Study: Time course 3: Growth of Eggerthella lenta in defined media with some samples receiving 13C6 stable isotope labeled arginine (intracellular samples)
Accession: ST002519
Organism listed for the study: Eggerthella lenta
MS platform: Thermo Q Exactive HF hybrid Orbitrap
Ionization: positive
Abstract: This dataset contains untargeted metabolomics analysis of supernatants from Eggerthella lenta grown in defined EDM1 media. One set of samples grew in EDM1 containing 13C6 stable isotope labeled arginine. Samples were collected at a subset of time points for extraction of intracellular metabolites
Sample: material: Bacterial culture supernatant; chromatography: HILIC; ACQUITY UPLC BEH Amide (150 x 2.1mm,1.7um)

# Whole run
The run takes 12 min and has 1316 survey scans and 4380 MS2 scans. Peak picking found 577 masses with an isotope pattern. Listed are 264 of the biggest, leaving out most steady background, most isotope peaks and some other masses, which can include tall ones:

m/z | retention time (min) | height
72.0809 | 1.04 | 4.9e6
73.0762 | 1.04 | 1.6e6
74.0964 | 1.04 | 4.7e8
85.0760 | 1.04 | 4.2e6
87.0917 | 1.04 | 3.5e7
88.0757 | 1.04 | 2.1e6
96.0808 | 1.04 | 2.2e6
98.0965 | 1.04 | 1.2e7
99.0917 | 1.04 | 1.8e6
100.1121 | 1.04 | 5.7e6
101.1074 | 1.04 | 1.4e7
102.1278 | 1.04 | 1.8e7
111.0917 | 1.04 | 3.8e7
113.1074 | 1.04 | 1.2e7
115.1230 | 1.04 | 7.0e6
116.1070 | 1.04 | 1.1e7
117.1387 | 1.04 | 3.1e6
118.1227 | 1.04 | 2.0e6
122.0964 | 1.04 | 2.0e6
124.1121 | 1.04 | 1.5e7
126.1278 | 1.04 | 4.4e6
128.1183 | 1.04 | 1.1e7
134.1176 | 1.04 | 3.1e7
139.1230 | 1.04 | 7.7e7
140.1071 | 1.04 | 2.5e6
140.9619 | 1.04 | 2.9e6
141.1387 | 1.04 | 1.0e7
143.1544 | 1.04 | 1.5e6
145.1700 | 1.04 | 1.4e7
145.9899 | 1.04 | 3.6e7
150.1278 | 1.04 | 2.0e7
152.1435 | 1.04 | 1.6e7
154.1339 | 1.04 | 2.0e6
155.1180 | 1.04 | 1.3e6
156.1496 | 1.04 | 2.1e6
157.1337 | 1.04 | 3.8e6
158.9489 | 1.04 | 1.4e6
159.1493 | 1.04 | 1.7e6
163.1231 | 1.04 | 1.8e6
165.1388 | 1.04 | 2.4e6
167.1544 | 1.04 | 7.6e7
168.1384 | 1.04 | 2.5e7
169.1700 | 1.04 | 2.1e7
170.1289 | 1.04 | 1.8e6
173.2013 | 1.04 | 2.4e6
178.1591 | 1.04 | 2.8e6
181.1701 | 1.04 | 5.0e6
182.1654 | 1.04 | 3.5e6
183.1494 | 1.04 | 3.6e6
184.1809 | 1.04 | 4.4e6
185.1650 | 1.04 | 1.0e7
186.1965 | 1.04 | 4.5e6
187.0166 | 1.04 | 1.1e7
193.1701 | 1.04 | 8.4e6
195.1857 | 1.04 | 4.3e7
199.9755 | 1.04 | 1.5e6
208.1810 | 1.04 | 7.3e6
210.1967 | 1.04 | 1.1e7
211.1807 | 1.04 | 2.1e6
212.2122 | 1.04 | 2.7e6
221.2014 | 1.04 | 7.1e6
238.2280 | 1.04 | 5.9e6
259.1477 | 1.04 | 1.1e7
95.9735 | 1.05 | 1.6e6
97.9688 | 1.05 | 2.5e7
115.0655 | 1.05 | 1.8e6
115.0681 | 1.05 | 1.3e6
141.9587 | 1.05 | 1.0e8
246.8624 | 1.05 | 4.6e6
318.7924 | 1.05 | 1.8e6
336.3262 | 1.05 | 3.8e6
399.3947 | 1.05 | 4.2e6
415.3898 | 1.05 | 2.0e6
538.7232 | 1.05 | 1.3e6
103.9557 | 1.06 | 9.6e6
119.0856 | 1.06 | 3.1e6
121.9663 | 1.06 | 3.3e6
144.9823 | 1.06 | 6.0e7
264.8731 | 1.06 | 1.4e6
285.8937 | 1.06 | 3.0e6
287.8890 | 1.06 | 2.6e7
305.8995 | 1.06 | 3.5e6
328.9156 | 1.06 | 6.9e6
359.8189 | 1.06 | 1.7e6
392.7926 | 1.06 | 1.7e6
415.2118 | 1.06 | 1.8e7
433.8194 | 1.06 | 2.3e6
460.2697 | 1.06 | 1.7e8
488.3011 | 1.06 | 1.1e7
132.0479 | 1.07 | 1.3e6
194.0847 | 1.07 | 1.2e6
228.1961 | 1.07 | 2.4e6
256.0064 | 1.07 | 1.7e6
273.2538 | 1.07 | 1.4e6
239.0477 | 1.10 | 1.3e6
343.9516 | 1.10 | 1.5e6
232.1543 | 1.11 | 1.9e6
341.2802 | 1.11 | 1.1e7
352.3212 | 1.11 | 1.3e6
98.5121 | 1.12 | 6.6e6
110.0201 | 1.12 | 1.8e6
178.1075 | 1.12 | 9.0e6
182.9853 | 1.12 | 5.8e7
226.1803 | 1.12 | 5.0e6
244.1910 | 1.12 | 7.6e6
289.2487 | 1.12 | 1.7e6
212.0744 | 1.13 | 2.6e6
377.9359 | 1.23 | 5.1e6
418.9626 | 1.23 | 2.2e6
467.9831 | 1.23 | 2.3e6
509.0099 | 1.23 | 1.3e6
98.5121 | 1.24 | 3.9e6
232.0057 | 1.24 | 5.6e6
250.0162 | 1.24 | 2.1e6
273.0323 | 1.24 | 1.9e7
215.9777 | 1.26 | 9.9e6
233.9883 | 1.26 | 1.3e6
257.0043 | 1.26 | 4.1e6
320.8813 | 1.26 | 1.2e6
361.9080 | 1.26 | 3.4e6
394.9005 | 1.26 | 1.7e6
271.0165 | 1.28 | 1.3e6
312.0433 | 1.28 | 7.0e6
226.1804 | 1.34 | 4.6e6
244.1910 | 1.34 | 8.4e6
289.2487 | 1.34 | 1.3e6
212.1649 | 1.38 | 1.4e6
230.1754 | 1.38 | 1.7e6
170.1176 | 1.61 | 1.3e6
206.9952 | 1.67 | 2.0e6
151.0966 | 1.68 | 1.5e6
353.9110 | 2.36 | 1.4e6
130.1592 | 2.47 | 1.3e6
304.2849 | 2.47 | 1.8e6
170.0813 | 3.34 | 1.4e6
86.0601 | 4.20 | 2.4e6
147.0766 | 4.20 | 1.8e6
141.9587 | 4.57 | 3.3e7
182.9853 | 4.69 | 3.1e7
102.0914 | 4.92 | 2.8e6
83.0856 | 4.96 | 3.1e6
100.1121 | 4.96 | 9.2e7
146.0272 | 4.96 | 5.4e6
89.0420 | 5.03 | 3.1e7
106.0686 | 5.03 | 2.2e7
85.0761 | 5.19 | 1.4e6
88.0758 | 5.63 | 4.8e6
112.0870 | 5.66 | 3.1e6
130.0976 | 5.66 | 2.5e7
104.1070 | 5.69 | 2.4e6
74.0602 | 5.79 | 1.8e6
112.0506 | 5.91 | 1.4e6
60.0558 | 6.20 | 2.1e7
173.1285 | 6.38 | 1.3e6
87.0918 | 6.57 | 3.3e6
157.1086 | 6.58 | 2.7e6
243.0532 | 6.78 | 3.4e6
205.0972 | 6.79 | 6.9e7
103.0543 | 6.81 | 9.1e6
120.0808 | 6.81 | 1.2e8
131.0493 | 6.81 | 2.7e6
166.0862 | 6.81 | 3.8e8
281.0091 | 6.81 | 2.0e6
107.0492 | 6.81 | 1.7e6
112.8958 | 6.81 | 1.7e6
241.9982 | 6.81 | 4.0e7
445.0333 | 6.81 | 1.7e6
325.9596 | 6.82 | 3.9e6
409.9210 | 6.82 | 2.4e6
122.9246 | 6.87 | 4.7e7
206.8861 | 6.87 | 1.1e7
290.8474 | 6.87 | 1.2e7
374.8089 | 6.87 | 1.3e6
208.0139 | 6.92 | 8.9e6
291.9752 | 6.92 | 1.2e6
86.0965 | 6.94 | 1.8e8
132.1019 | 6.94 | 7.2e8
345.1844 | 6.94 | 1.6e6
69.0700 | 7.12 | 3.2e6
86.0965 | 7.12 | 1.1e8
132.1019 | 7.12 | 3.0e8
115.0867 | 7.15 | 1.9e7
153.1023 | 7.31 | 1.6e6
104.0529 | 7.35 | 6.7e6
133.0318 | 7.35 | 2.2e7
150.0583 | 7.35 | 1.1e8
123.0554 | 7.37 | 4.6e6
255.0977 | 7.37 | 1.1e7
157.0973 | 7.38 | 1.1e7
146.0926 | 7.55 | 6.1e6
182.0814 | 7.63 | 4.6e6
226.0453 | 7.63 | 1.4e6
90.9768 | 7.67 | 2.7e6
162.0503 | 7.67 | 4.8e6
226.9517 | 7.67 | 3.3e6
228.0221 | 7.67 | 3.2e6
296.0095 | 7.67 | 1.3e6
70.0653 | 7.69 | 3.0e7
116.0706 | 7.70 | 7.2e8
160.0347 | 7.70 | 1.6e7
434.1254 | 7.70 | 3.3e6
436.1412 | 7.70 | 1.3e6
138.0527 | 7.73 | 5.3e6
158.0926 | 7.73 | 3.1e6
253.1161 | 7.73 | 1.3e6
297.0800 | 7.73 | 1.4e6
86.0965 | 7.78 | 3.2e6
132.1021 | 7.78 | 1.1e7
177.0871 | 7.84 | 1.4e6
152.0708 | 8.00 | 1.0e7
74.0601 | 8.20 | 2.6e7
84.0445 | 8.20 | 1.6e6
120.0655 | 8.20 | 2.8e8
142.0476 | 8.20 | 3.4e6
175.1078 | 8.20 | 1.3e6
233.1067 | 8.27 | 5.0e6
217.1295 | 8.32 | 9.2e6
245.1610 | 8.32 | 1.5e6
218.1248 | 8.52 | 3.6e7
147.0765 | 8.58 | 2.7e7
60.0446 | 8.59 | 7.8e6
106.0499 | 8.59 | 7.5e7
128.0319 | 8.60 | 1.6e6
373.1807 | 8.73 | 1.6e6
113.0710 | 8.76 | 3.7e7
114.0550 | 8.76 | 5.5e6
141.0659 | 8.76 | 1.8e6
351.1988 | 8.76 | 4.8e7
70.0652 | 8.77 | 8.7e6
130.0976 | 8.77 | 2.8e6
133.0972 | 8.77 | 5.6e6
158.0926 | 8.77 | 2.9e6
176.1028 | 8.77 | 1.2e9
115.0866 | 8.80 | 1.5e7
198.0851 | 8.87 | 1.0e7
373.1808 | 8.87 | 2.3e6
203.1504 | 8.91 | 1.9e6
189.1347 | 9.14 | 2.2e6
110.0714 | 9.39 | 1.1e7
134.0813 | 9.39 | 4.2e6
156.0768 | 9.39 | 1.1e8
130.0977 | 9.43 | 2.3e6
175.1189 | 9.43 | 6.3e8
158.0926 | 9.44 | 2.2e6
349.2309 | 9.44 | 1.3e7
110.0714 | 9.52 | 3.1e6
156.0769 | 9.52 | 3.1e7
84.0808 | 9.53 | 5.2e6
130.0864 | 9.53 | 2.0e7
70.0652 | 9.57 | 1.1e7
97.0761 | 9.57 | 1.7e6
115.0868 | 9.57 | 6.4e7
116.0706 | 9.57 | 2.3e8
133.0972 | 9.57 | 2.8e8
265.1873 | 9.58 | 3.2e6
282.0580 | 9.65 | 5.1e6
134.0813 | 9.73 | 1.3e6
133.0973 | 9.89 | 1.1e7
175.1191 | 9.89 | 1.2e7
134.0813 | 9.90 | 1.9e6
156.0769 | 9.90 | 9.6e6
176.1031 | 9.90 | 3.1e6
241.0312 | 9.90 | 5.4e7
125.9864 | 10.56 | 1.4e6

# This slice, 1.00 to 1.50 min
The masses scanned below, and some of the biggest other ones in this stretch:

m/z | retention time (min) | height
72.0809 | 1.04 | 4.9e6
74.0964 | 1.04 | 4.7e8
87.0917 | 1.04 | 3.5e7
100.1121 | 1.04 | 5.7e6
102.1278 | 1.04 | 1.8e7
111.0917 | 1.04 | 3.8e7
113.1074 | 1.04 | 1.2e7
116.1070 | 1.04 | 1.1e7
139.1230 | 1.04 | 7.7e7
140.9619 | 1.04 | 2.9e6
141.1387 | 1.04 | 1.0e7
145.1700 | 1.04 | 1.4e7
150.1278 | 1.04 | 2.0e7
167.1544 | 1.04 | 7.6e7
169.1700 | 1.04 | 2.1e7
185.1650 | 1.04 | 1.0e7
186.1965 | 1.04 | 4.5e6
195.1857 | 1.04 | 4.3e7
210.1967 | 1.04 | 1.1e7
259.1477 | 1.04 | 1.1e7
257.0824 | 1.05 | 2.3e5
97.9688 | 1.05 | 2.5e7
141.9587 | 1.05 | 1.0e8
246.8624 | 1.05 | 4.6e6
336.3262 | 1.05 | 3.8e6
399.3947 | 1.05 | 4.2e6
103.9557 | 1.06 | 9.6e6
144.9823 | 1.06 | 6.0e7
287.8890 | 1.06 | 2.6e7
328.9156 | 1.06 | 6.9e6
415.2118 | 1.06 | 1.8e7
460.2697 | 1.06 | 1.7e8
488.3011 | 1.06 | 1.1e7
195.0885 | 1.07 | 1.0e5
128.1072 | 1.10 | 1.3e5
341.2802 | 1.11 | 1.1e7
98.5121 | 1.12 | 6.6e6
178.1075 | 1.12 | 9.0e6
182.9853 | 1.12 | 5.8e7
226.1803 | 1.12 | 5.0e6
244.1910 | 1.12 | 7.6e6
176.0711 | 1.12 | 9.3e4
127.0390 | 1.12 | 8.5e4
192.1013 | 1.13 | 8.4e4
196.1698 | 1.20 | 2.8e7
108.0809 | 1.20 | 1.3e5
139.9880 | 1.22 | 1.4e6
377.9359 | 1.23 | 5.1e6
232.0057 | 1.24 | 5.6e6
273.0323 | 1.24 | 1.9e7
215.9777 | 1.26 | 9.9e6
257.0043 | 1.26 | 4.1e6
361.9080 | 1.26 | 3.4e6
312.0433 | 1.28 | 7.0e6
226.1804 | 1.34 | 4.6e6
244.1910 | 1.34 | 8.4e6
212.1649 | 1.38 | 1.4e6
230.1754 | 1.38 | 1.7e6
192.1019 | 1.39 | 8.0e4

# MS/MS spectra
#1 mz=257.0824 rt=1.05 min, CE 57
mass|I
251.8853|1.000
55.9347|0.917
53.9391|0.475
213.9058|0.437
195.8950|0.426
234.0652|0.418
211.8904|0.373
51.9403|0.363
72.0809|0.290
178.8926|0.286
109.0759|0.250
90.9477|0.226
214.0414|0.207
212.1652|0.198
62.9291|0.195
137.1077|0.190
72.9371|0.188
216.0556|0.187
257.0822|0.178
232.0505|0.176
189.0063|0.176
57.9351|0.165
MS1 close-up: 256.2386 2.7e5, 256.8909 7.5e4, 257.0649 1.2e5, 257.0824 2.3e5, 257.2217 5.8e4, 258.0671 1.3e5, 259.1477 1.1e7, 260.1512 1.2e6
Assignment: Not annotated. The spectrum may be mixed.

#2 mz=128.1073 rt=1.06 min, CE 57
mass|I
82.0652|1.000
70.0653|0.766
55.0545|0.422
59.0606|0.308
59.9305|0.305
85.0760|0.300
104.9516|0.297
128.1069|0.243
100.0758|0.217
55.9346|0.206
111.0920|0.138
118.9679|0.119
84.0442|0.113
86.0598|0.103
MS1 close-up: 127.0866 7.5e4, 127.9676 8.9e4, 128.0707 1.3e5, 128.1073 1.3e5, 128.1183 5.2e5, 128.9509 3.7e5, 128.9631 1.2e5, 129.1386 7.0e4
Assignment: Composition C7H14NO+; not identified further.

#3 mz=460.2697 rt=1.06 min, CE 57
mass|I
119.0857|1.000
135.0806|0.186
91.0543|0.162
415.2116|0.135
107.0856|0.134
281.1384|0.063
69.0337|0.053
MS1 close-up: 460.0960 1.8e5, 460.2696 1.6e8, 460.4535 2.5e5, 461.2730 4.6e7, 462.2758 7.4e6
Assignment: Level 4: C26H38NO6+.

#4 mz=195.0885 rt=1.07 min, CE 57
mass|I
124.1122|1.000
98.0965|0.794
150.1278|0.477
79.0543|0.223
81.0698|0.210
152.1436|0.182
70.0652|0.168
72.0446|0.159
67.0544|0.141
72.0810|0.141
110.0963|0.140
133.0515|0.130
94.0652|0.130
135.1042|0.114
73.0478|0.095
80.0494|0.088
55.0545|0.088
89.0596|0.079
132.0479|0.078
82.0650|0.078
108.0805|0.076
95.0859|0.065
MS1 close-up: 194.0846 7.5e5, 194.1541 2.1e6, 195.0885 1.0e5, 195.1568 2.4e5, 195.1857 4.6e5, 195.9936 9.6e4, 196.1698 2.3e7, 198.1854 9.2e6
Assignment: Small ions: 124.1122 C8H14N+, 98.0965 C6H12N+, 79.0543 C6H7+, 72.0446 C3H6NO+, 70.0652 C4H8N+. The spectrum may be mixed.

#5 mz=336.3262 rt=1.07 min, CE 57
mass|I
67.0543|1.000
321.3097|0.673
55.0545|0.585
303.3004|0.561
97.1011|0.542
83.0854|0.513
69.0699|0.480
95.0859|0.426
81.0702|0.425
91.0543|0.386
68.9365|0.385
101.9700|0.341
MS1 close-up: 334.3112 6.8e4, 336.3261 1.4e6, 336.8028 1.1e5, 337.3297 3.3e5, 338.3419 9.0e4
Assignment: Composition C22H42NO+; not identified further.

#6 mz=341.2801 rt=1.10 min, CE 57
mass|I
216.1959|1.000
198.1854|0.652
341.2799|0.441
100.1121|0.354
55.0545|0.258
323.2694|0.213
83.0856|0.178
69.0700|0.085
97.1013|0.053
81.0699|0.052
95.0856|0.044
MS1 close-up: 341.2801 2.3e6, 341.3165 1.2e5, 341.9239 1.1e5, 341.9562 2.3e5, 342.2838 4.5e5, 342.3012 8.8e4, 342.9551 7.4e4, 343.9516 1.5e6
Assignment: CUDA (internal standard), C19H36N2O3, [M+H]+, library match (level 2). SMILES C(CCCCCCCCC(=O)O)CCNC(=O)NC1CCCCC1 Chain, branch and double-bond positions are not determined.

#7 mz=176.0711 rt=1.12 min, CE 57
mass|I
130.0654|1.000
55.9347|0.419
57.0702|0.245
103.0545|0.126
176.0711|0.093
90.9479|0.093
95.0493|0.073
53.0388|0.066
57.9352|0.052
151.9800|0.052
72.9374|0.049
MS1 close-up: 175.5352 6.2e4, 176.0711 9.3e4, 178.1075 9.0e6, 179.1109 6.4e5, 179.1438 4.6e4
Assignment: Ion C10H10NO2+, likely [M+H]+ of C10H9NO2; structure open.
Chance of each structure for C10H9NO2 [M+H]+:
  Indole-3-acetic acid, O=C(O)Cc1c[nH]c2ccccc12 26%
  2-(1H-isoindol-1-yl)acetic acid, O=C(O)CC1N=Cc2ccccc21 3%
  something else 71%

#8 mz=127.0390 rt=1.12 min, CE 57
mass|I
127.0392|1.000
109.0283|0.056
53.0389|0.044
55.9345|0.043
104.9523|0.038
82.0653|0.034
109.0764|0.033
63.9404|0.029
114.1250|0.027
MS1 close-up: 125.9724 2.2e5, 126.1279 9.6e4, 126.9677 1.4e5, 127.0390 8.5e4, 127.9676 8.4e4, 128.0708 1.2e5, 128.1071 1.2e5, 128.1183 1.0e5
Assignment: Composition C6H7O3+; not identified further. The spectrum may be mixed.

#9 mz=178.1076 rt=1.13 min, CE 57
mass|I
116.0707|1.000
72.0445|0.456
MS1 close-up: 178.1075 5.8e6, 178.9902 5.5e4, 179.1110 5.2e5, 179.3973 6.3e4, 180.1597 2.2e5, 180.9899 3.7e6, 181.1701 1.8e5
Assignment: Ion C7H16NO4+, likely [M+H]+ of C7H15NO4; structure open.
Chance of each structure for C7H15NO4 [M+H]+:
  2-(2-hydroxyethoxy)ethyl N,N-dimethylcarbamate, CN(C)C(=O)OCCOCCO 48%
  something else 52%

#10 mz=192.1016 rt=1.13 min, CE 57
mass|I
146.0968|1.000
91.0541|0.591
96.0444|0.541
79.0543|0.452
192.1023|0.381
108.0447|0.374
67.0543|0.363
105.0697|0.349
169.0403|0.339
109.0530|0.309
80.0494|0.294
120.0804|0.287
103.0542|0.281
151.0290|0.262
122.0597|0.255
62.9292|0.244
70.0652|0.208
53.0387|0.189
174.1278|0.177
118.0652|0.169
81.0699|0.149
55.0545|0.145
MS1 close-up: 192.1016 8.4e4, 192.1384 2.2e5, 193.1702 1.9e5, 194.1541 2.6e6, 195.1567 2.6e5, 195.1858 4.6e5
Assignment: Composition C11H14NO2+; not identified further.

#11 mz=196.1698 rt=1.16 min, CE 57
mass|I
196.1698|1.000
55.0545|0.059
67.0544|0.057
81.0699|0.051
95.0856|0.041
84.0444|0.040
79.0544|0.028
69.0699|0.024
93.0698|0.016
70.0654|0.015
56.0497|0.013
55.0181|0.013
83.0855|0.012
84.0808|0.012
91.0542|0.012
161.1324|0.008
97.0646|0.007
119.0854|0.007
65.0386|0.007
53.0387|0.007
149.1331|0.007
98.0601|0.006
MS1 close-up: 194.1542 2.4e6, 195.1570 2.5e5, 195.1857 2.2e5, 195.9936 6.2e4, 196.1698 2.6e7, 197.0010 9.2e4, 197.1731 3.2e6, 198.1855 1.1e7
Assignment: Ion C12H22NO+, likely [M+H]+ of C12H21NO; structure open.
Chance of each structure for C12H21NO [M+H]+:
  5-[(E)-oct-1-enyl]pyrrolidin-2-one, CCCCCCC=CC1CCC(=O)N1 16%
  something else 84%

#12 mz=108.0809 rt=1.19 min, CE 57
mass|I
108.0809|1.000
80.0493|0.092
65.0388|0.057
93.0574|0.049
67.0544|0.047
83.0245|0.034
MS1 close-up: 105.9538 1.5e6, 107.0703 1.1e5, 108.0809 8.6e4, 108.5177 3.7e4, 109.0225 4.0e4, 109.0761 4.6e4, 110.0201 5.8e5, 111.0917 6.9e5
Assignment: Composition C7H10N+; not identified further. Class: Pyridines and derivatives.

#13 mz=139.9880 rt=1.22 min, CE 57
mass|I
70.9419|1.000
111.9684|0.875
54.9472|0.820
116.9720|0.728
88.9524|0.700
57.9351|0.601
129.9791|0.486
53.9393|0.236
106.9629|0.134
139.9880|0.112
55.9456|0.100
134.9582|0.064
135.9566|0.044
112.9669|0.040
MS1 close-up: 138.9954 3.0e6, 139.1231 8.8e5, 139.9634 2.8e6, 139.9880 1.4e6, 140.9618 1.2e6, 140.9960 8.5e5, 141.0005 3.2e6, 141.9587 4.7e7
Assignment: Reads as inorganic or metal-containing ion. The spectrum may be mixed.

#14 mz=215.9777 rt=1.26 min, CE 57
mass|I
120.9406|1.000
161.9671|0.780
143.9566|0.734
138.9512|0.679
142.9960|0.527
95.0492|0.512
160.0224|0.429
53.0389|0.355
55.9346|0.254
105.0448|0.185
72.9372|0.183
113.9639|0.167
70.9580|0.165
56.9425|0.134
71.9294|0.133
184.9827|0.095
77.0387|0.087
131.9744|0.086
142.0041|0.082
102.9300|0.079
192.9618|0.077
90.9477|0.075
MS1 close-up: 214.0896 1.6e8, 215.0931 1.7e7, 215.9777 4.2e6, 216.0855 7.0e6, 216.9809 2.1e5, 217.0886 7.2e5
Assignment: Likely iron adduct ion: FeC6H10NO2S+. The spectrum may be mixed.

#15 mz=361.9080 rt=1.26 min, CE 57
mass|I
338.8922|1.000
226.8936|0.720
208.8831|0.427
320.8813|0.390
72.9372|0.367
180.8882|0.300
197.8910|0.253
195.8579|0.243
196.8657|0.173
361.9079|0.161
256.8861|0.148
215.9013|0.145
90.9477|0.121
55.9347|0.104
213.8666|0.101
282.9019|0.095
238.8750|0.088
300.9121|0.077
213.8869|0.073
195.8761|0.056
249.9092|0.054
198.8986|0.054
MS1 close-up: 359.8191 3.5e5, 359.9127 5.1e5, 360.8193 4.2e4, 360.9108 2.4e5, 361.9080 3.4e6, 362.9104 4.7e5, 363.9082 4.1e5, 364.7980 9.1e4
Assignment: Reads as inorganic or metal-containing ion.

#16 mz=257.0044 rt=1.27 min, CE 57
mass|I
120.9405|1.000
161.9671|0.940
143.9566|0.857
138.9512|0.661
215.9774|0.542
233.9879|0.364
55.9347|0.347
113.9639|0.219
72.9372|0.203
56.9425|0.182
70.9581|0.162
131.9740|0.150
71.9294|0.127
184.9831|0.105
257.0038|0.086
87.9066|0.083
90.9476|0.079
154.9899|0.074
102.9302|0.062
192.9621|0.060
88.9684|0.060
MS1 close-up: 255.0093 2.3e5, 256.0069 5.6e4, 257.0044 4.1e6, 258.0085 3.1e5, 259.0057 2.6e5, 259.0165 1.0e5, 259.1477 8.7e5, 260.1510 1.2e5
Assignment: Reads as inorganic or metal-containing ion.

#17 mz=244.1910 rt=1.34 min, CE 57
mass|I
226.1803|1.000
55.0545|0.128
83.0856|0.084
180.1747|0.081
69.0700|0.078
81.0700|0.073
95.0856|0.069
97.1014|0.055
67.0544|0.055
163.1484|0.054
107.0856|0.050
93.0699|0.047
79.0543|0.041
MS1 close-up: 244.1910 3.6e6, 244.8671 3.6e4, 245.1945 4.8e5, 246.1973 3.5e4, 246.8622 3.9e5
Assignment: Ion C13H26NO3+, likely [M+H]+ of C13H25NO3; structure open. Class: Fatty Acyls.
Chance of each structure for C13H25NO3 [M+H]+:
  13-amino-13-oxotridecanoic acid, NC(=O)CCCCCCCCCCCC(=O)O (in silico) 21%
  something else 79%

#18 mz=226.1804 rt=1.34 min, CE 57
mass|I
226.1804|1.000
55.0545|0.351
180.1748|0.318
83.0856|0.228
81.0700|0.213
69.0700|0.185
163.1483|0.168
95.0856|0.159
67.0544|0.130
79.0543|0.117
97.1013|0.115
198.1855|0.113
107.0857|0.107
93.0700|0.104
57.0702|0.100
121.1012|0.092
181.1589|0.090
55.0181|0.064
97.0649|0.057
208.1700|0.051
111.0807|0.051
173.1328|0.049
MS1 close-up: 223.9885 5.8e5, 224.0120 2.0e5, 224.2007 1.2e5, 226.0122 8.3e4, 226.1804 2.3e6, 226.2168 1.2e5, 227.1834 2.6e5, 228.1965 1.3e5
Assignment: Appears at about the same time as scan 17, and the two masses fit one molecule, C13H25NO3, as [M+H]+ there and [M+H-H2O]+ here. That would make the ion C13H24NO2+.

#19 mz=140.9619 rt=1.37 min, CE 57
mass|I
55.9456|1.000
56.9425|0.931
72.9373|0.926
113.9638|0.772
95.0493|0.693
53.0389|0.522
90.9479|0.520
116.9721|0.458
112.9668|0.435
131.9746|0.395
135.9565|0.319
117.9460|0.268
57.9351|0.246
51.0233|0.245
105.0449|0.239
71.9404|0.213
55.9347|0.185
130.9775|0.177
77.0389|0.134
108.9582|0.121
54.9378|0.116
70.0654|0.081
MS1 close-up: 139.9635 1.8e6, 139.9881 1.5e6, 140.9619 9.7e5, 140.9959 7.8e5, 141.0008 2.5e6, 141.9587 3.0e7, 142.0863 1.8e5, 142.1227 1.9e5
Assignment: Reads as inorganic or metal-containing ion. The spectrum may be mixed.

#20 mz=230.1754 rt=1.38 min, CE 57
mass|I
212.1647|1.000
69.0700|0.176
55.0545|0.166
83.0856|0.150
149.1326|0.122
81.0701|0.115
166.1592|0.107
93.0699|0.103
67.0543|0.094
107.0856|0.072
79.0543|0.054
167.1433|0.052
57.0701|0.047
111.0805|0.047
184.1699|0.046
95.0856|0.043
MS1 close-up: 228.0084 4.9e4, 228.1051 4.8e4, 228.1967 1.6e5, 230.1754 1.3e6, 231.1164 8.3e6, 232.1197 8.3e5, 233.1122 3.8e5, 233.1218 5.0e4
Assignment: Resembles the [M+H]+ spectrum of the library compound (CCCC(C)CC(CN)CC(=O)O, m/z 188.1645); the precursor differs by +C2H2O. So [M+H]+ of C12H23NO3. The link is tentative.

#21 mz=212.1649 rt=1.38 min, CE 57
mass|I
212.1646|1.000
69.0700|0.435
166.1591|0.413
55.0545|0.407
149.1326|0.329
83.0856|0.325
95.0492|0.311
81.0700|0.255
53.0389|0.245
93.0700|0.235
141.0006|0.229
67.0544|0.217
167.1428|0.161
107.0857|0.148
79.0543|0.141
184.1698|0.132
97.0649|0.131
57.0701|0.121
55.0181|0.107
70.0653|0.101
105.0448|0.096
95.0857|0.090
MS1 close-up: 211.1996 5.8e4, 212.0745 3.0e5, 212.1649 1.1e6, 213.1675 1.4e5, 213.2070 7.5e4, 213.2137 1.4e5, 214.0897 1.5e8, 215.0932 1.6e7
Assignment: Appears at about the same time as scan 20, and the two masses fit one molecule, C12H23NO3, as [M+H]+ there and [M+H-H2O]+ here. That would make the ion C12H22NO2+.

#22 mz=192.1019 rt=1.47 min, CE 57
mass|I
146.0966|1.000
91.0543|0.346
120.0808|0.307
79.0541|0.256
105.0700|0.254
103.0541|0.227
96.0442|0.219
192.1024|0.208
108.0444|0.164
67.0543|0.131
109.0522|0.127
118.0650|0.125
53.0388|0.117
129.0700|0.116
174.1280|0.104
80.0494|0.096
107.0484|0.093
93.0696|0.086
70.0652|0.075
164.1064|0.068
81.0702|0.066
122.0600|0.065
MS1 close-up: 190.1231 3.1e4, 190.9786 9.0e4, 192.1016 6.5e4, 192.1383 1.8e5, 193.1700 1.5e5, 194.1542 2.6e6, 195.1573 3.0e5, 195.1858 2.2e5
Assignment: Composition C11H14NO2+; not identified further.

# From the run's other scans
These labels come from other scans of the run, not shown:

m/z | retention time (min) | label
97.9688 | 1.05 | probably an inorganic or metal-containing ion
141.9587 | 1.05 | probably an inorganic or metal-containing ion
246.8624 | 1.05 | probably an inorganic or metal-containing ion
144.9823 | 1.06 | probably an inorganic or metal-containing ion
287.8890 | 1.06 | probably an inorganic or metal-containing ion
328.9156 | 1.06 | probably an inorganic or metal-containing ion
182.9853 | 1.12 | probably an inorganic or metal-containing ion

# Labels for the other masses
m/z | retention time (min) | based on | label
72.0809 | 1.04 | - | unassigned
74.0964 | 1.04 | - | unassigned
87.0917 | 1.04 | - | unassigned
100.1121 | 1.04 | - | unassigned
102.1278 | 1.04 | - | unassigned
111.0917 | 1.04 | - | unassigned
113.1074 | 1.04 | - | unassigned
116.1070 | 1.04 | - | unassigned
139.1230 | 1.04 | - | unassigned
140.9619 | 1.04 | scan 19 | probably an inorganic or metal-containing ion
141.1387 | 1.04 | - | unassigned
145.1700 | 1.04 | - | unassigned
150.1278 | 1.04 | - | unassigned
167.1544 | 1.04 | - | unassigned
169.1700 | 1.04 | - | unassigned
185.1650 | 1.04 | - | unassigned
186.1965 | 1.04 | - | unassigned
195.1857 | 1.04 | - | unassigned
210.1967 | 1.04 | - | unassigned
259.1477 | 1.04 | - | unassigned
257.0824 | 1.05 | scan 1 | unassigned
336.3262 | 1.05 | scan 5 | C22H42NO+
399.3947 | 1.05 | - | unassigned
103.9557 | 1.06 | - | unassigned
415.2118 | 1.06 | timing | probably an in-source fragment of the molecule that gives 460.2697 (C26H38NO6+)
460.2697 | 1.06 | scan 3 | C26H38NO6+
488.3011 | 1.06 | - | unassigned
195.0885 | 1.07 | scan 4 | unassigned
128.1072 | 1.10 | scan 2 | C7H14NO+
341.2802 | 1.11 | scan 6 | putatively CUDA (internal standard) or an isomer, C19H36N2O3 [M+H]+, often an added standard
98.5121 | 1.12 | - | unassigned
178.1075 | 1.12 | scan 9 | probably C7H15NO4 [M+H]+
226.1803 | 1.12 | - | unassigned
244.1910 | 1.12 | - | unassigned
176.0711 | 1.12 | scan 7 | probably C10H9NO2 [M+H]+
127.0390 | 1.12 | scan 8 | probably C6H7O3+ (the spectrum may be mixed)
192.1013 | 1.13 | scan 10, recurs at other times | C11H14NO2+ (perhaps background, or a peak's tail)
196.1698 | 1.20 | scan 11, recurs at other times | probably C12H21NO [M+H]+ (perhaps background, or a peak's tail)
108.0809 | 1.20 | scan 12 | C7H10N+
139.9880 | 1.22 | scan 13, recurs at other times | probably an inorganic or metal-containing ion (perhaps background, or a peak's tail)
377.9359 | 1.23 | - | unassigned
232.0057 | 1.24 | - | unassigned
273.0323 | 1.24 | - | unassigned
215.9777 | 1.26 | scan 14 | probably an iron adduct ion
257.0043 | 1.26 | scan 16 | probably an inorganic or metal-containing ion
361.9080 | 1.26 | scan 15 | probably an inorganic or metal-containing ion
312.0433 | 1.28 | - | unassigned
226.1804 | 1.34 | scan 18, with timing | probably [M+H-H2O]+ of the molecule that gives 244.1910 (C13H25NO3)
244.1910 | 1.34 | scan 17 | probably C13H25NO3 [M+H]+
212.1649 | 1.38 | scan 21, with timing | probably [M+H-H2O]+ of the molecule that gives 230.1754 (C12H23NO3)
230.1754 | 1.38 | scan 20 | probably C12H23NO3 [M+H]+
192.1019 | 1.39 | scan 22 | C11H14NO2+

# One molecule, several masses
- At 1.34 min, 2 masses probably come from one molecule, C13H25NO3: 244.1910 [M+H]+ and 226.1804 [M+H-H2O]+.
- At 1.38 min, 2 masses probably come from one molecule, C12H23NO3: 230.1754 [M+H]+ and 212.1649 [M+H-H2O]+.